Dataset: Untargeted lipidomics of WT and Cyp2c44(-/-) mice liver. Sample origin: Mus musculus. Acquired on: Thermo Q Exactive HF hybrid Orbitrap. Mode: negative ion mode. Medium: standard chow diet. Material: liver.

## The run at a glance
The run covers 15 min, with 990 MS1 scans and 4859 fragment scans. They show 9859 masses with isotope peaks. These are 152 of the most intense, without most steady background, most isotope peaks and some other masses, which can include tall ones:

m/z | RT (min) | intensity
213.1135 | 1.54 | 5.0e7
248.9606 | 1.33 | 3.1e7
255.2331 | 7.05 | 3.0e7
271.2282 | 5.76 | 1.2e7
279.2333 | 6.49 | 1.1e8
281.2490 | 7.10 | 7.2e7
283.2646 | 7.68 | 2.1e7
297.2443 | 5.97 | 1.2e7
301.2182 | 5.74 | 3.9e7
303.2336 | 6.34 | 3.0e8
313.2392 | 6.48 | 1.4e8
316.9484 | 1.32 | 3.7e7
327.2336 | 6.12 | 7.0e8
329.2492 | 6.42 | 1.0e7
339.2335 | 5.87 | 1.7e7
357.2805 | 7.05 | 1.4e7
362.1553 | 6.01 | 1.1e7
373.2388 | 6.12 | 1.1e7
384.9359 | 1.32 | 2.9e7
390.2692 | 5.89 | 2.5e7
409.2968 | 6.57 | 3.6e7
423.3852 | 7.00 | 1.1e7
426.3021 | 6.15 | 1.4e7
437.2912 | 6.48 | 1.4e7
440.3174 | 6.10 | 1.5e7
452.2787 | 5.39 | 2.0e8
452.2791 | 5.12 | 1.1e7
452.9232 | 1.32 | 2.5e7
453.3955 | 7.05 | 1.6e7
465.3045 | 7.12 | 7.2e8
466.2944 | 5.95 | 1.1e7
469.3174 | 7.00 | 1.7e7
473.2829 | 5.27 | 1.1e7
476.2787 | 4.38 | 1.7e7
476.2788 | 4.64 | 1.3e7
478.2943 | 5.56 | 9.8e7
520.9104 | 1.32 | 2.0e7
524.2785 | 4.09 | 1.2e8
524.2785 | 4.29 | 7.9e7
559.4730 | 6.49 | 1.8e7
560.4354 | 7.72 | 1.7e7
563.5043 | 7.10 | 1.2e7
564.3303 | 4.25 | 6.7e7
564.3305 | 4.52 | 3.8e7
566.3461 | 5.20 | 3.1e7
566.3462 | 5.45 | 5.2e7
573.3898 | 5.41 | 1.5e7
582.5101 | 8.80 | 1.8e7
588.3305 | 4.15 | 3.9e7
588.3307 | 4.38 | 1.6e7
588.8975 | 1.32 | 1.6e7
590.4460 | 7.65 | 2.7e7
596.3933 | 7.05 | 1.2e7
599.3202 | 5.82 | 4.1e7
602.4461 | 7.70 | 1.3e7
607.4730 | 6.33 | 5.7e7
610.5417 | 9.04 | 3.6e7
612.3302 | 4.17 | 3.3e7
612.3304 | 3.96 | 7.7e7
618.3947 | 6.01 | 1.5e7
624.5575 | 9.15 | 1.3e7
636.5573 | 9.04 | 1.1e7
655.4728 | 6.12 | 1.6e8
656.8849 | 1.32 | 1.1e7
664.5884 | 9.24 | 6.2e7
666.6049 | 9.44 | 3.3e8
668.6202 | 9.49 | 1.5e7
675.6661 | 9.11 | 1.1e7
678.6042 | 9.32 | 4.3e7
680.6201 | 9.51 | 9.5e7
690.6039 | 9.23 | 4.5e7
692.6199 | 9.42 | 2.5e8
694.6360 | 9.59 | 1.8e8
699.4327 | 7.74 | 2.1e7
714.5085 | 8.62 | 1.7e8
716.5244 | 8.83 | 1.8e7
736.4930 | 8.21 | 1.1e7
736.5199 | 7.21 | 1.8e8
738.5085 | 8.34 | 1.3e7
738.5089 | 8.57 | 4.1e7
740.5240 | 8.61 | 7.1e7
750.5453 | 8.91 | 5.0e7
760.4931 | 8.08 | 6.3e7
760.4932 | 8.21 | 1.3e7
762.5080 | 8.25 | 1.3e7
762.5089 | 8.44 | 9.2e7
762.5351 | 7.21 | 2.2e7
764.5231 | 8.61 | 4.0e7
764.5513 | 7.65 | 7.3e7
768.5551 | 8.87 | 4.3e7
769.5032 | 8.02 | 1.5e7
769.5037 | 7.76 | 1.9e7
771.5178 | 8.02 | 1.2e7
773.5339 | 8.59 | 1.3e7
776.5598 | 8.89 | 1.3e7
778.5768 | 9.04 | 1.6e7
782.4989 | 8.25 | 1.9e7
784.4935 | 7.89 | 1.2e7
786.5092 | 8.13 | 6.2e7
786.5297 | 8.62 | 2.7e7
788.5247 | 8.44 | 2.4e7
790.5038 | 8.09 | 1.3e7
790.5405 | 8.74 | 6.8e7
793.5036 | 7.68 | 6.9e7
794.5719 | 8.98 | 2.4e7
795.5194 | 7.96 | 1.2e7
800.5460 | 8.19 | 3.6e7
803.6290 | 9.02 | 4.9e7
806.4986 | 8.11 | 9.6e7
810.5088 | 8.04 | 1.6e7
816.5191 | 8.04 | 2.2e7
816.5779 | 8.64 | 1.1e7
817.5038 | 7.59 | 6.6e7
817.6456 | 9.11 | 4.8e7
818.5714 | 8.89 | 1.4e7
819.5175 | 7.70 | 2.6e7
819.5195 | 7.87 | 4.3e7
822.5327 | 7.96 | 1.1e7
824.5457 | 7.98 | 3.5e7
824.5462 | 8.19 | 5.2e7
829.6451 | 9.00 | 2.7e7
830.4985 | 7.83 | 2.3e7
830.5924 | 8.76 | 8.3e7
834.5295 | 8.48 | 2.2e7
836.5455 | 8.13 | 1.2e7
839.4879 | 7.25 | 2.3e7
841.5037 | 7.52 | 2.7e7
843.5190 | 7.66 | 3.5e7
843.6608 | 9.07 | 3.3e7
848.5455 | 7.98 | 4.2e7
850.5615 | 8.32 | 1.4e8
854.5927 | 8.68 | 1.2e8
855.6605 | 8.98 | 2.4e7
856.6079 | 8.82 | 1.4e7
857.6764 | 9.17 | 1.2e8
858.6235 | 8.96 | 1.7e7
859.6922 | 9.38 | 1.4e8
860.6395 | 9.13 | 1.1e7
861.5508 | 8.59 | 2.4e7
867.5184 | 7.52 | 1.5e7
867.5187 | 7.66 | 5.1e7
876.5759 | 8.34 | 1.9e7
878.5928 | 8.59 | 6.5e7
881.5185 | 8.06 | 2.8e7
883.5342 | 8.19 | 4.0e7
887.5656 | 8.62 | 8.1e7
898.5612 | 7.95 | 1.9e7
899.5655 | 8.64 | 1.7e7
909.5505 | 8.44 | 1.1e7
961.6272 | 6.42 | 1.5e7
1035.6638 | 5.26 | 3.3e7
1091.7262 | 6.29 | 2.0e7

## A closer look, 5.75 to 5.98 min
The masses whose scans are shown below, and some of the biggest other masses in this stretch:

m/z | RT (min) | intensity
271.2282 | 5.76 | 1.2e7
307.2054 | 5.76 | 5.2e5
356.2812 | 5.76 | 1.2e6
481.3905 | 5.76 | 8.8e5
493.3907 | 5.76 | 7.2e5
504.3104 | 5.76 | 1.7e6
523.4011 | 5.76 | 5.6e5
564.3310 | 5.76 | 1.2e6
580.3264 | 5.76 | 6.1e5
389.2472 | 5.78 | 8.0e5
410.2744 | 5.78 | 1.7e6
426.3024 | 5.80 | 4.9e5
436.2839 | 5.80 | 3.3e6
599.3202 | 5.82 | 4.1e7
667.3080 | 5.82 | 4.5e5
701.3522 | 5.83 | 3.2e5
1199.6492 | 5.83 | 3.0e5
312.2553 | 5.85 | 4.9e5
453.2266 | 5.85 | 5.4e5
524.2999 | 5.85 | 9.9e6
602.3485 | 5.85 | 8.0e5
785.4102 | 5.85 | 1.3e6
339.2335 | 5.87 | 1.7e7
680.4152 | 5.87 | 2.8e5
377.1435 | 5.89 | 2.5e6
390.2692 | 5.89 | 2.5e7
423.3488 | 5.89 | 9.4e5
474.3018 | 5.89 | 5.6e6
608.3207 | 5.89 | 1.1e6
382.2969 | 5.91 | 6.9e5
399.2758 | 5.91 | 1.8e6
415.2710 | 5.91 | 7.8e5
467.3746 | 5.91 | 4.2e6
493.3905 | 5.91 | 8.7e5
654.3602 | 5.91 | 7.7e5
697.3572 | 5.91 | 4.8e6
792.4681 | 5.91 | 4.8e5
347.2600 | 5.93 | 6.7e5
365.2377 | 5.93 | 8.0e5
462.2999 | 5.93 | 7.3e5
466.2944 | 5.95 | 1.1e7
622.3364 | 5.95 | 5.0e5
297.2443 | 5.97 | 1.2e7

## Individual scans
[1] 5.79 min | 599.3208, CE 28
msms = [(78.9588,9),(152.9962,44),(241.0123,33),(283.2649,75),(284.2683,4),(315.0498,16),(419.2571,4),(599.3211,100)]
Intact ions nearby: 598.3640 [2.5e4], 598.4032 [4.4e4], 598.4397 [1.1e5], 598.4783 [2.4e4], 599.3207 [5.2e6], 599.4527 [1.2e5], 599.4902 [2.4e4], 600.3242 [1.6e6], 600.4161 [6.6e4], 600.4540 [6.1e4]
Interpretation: Lipid: LPI 18:0 (C27H53O12P, [M-H]-).
Peak assignments:
78.9588 O3P-
152.9962 C3H6O5P-
241.0123 C6H10O8P-
283.2649 C18H35O2-
315.0498 C9H16O10P-
419.2571 C21H40O6P-
599.3211 C27H52O12P- (precursor)

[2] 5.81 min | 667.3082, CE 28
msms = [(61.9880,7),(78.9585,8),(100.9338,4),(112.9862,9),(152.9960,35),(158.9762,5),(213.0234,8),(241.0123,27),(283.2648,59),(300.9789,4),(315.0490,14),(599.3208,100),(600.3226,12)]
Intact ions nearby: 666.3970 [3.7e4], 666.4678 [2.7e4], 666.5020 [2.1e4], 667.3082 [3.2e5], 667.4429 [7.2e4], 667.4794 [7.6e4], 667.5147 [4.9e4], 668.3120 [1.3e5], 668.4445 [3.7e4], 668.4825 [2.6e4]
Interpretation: Comes out with scan 1, and the two masses fit one molecule, C27H53O12P, as [M-H]- there and [M-H+HCOONa]- here. A weak lead: LPI 18:0, C27H53O12P, [M-H+HCOONa]-. This ion alone may not settle the call. (p = 0.58).
Peak assignments:
78.9585 O3P-
112.9862 C2H2NaO4-
283.2648 C18H35O2-

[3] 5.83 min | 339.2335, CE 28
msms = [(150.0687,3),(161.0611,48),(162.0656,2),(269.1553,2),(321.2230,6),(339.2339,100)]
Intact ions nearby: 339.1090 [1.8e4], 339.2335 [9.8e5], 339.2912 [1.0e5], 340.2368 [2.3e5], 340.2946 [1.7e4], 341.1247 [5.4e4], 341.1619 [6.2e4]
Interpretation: Ion formula C23H31O2-; adduct and structure open. (p = 1.00).
Peak assignments:
161.0611 C10H9O2-
269.1553 C18H21O2- loss of C5H10
321.2230 C23H29O- loss of H2O
339.2339 C23H31O2- (precursor)

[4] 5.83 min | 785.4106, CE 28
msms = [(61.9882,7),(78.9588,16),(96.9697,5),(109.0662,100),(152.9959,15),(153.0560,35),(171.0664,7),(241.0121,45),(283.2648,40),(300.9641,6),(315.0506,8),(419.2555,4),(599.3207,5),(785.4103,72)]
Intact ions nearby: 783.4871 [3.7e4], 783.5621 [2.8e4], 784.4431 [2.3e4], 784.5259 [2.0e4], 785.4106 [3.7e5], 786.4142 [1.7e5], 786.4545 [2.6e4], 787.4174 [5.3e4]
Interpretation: Low-mass fragments fit 153.0560 C8H9O3-, 109.0662 C7H9O-.

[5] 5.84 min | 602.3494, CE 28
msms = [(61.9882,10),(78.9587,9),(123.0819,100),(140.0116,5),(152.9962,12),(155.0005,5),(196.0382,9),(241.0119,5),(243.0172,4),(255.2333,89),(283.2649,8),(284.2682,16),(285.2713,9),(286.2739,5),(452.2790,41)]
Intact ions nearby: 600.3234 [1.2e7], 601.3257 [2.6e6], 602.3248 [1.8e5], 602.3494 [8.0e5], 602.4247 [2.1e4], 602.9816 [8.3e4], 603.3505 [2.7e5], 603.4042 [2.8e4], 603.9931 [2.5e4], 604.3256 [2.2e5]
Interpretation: Best ion formula, uncertain: C30H53NO9P-.
Peak assignments:
78.9587 O3P-
123.0819 C8H11O-
140.0116 C2H7NO4P-
152.9962 C3H6O5P-
196.0382 C5H11NO5P-
241.0119 C6H10O8P-
255.2333 C16H31O2-
283.2649 C18H35O2-
452.2790 C21H43NO7P-

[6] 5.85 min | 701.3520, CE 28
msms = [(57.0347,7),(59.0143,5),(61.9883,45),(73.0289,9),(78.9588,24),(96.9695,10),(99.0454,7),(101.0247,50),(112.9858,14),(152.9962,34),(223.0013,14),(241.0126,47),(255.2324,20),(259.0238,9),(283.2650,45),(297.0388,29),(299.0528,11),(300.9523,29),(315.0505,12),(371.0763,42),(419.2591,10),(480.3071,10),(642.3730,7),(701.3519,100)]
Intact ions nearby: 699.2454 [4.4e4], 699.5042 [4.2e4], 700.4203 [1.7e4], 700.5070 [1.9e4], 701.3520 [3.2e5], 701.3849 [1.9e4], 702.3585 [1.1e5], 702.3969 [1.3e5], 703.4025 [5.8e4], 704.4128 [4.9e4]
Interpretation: Low-mass fragments fit 101.0247 C4H5O3-, 99.0454 C5H7O2-, 59.0143 C2H3O2-, 57.0347 C3H5O-.

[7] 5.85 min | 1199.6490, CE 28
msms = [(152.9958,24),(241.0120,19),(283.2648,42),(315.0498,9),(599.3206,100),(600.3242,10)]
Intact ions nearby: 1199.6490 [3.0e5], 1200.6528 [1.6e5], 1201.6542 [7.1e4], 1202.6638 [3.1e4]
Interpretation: Elutes with scan 1, and together they fit one molecule, C27H53O12P, as [M-H]- there and [2M-H]- here. The ion is then C54H105O24P2-.

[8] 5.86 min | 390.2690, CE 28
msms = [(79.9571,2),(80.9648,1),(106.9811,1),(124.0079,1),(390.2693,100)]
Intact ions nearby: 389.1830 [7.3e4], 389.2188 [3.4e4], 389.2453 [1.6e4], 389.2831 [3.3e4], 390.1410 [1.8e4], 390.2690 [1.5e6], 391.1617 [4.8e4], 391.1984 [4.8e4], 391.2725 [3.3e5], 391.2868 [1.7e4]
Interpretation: [M-H]- of C20H41NO4S; a weak lead is Tau-C18:0, CCCCCCCCCCCCCCCCCC(=O)NCCS(=O)(=O)O or something close to it. (p = 0.60). Likely class: Fatty Acyls.
Peak assignments:
80.9648 HO3S-
106.9811 C2H3O3S-
124.0079 C2H6NO3S-
390.2693 C20H40NO4S- (precursor)

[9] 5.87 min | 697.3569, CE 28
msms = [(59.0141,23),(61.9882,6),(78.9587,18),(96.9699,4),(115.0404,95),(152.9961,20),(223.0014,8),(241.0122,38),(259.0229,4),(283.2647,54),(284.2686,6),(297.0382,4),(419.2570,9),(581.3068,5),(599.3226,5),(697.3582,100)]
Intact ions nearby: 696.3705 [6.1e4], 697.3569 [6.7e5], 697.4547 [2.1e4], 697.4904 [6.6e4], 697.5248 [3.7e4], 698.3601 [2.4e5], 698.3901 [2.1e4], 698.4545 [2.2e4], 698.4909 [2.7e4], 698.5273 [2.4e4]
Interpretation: A weak lead: PI 23:1;O, C32H59O14P, [M-H]-. (p = 0.89).
Peak assignments:
59.0141 C2H3O2-
78.9587 O3P-
96.9699 H2O4P-
115.0404 C5H7O3-
152.9961 C3H6O5P-
223.0014 C6H8O7P-
241.0122 C6H10O8P-
259.0229 C6H12O9P-
283.2647 C18H35O2-
297.0382 C9H14O9P-
419.2570 C21H40O6P-
599.3226 C27H52O12P- loss of C5H6O2
697.3582 C32H58O14P- (precursor)

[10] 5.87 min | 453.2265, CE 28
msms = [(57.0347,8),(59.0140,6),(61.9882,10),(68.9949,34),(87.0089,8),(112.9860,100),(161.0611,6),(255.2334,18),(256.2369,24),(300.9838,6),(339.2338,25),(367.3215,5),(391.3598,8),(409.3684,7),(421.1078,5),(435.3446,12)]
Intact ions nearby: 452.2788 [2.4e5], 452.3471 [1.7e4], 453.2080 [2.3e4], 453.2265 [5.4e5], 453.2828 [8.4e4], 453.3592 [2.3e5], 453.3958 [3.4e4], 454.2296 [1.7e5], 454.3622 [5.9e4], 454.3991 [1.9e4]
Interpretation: Ion formula C25H32F3O4-; adduct and structure open. This ion alone may not settle the call. (p = 0.98).
Peak assignments:
57.0347 C3H5O-
59.0140 C2H3O2-
87.0089 C3H3O3-
112.9860 C2F3O2-
161.0611 C10H9O2-

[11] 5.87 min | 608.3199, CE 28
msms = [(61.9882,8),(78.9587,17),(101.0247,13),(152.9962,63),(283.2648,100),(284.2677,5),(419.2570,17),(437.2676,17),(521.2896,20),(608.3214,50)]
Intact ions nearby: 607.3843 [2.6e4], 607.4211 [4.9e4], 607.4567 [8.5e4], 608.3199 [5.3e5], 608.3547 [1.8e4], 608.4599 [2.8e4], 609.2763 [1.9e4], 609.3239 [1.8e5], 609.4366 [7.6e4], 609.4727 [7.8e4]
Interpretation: Best ion formula, uncertain: C28H51NO11P-. This ion alone may not settle the call. (p = 0.83).
Peak assignments:
78.9587 O3P-
101.0247 C4H5O3-
152.9962 C3H6O5P-
283.2648 C18H35O2-
419.2570 C21H40O6P-
437.2676 C21H42O7P-
521.2896 C25H46O9P- loss of C3H5NO2
608.3214 C28H51NO11P- (precursor)

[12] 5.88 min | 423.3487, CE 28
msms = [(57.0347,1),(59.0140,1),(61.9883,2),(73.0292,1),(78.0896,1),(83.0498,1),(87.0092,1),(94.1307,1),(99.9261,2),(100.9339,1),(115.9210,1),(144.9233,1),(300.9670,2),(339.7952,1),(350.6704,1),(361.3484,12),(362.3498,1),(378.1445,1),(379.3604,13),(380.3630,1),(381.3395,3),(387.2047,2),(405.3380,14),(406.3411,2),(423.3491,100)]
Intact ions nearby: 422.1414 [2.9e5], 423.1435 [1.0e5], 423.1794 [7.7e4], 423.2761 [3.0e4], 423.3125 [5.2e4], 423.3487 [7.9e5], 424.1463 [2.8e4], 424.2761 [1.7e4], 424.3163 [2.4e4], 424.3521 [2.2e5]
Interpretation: Ion formula C26H47O4-; adduct and structure open. (p = 1.00).
Peak assignments:
57.0347 C3H5O-
59.0140 C2H3O2-
73.0292 C3H5O2-
83.0498 C5H7O-
87.0092 C3H3O3-
361.3484 C25H45O- loss of CH2O3
381.3395 C24H45O3- loss of C2H2O
405.3380 C26H45O3- loss of H2O
423.3491 C26H47O4- (precursor)

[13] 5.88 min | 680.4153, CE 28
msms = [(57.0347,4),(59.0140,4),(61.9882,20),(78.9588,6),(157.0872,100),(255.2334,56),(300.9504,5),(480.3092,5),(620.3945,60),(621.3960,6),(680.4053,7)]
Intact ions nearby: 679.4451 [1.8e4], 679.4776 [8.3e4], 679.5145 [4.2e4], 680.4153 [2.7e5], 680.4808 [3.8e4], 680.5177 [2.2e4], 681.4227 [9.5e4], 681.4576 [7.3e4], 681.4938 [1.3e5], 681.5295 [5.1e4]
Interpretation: Ion formula C33H63NO11P-; adduct and structure open. (p = 1.00). Likely class: Glycerophospholipids.
Peak assignments:
57.0347 C3H5O-
59.0140 C2H3O2-
78.9588 O3P-
157.0872 C8H13O3-
255.2334 C16H31O2-
480.3092 C23H47NO7P-
620.3945 C31H59NO9P- loss of C2H4O2

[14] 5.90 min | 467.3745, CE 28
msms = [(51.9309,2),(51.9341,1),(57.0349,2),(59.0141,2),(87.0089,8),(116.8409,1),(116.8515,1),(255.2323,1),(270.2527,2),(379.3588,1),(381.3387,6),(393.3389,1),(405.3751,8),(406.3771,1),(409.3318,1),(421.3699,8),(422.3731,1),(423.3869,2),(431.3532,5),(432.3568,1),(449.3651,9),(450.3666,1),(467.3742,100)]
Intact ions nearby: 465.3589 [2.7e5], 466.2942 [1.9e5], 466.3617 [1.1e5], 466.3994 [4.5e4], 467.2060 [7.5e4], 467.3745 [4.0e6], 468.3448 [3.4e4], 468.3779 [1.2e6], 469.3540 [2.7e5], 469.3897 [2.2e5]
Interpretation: Ion formula C28H51O5-; adduct and structure open. (p = 0.99).
Peak assignments:
57.0349 C3H5O-
59.0141 C2H3O2-
87.0089 C3H3O3-
379.3588 C25H47O2- loss of C3H4O3
381.3387 C24H45O3- loss of C4H6O2
393.3389 C25H45O3- loss of C3H6O2
405.3751 C27H49O2- loss of CH2O3
409.3318 C25H45O4- loss of C3H6O
421.3699 C27H49O3- loss of CH2O2
431.3532 C28H47O3- loss of 2 H2O
449.3651 C28H49O4- loss of H2O
467.3742 C28H51O5- (precursor)

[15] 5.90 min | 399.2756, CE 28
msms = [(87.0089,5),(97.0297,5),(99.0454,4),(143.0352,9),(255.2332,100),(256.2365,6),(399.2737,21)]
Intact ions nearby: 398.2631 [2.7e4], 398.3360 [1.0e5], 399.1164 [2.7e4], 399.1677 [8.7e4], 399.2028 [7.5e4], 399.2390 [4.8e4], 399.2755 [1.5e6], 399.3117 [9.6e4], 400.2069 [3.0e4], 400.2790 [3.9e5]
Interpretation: Ion formula C22H39O6-; adduct and structure open. (p = 1.00).
Peak assignments:
87.0089 C3H3O3-
97.0297 C5H5O2-
99.0454 C5H7O2-
143.0352 C6H7O4-
255.2332 C16H31O2-
399.2737 C22H39O6- (precursor)

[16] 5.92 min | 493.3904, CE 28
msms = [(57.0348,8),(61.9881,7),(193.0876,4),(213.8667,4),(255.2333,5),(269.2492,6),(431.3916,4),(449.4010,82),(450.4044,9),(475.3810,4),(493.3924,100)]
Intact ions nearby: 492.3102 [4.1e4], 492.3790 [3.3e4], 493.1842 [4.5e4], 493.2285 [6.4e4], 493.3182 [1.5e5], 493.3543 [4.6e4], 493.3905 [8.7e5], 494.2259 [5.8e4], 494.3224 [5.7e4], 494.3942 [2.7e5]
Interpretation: Ion formula C30H53O5-; adduct and structure open. (p = 0.99).
Peak assignments:
57.0348 C3H5O-
193.0876 C11H13O3-
255.2333 C16H31O2-
269.2492 C17H33O2-
431.3916 C29H51O2- loss of CH2O3
449.4010 C29H53O3- loss of CO2
475.3810 C30H51O4- loss of H2O
493.3924 C30H53O5- (precursor)

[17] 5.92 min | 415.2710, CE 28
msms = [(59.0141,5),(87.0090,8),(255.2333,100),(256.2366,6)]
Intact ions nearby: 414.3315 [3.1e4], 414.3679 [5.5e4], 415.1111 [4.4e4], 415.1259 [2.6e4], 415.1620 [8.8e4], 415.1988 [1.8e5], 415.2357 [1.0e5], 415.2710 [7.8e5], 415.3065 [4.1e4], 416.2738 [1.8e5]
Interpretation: Best ion formula, uncertain: C22H39O7-. (p = 0.58).
Peak assignments:
59.0141 C2H3O2-
87.0090 C3H3O3-
255.2333 C16H31O2-

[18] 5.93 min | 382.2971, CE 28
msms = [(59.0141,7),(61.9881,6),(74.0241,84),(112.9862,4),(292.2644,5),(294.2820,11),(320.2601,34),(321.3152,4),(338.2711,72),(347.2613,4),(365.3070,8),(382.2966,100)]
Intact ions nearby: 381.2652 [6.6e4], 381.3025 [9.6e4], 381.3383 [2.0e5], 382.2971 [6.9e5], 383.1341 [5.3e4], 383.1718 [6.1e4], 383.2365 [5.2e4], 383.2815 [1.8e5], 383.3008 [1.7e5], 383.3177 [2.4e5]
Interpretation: Probably FA 18:1 amide of threonine, C22H41NO4, as [M-H]-. (p = 0.78).
Peak assignments:
59.0141 C2H3O2-
74.0241 C2H4NO2-
292.2644 C19H34NO- loss of C3H6O3
320.2601 C20H34NO2- loss of C2H6O2
338.2711 C20H36NO3- loss of C2H4O
382.2966 C22H40NO4- (precursor)

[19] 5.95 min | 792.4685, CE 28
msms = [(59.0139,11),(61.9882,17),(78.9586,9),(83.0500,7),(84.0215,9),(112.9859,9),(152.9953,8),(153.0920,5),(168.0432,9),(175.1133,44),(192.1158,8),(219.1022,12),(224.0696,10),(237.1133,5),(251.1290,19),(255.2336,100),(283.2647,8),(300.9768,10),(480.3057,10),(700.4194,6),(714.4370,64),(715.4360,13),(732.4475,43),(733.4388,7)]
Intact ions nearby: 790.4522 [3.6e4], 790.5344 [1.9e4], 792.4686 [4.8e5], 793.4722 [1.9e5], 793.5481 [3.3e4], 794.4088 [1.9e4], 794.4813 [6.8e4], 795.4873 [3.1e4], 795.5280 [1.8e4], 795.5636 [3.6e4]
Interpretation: Precursor loses C2H4O2 to 732.4475. Low-mass fragments fit 59.0139 C2H3O2-.

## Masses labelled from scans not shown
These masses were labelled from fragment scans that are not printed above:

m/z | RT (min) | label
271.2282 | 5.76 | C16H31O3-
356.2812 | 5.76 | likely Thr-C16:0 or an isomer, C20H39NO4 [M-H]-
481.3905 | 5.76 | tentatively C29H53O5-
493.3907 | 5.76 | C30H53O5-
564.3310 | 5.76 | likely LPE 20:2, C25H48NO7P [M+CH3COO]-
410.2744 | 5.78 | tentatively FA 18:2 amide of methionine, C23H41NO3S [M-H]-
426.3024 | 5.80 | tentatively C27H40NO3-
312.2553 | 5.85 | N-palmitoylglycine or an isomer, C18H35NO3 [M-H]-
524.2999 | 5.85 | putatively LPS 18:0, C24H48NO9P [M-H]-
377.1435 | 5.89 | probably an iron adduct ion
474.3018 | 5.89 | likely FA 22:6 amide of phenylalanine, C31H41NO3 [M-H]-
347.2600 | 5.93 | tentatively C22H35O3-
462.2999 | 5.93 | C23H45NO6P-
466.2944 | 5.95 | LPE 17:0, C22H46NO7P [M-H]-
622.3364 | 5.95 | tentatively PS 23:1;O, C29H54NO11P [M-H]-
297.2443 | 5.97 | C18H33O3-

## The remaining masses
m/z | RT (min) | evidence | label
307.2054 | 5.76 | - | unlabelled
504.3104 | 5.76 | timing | probably [M-H]- of the molecule that gives 564.3310 (likely LPE 20:2)
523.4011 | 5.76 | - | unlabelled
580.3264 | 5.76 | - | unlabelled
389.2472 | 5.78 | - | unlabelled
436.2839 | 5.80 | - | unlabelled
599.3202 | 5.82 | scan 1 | LPI 18:0, C27H53O12P [M-H]-
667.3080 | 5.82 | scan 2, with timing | probably [M-H+HCOONa]- of the molecule that gives 599.3202 (LPI 18:0)
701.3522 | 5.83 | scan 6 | unlabelled
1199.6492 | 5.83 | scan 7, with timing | probably [2M-H]- of the molecule that gives 599.3202 (LPI 18:0)
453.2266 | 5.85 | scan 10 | probably C25H32F3O4-
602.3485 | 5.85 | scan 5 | tentatively C30H53NO9P-
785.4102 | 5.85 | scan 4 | unlabelled
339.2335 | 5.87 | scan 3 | C23H31O2-
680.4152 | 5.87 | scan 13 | C33H63NO11P-
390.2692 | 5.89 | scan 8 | tentatively Tau-C18:0 or an isomer, C20H41NO4S [M-H]-
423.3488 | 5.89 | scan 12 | C26H47O4-
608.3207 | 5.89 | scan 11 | tentatively C28H51NO11P-
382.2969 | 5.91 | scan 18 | likely FA 18:1 amide of threonine, C22H41NO4 [M-H]-
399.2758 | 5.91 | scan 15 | C22H39O6-
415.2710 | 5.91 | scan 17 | tentatively C22H39O7-
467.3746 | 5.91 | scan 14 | C28H51O5-
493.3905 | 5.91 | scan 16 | C30H53O5-
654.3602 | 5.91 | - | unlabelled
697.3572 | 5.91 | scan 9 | tentatively PI 23:1;O, C32H59O14P [M-H]-
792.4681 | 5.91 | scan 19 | unlabelled
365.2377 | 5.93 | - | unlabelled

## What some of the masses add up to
- At 5.76 min, 2 masses probably come from one molecule, likely LPE 20:2 (C25H48NO7P): 564.3310 [M+CH3COO]- and 504.3104 [M-H]-.
- At 5.82 min, 3 masses probably come from one molecule, LPI 18:0 (C27H53O12P): 599.3202 [M-H]-, 667.3080 [M-H+HCOONa]- and 1199.6492 [2M-H]-.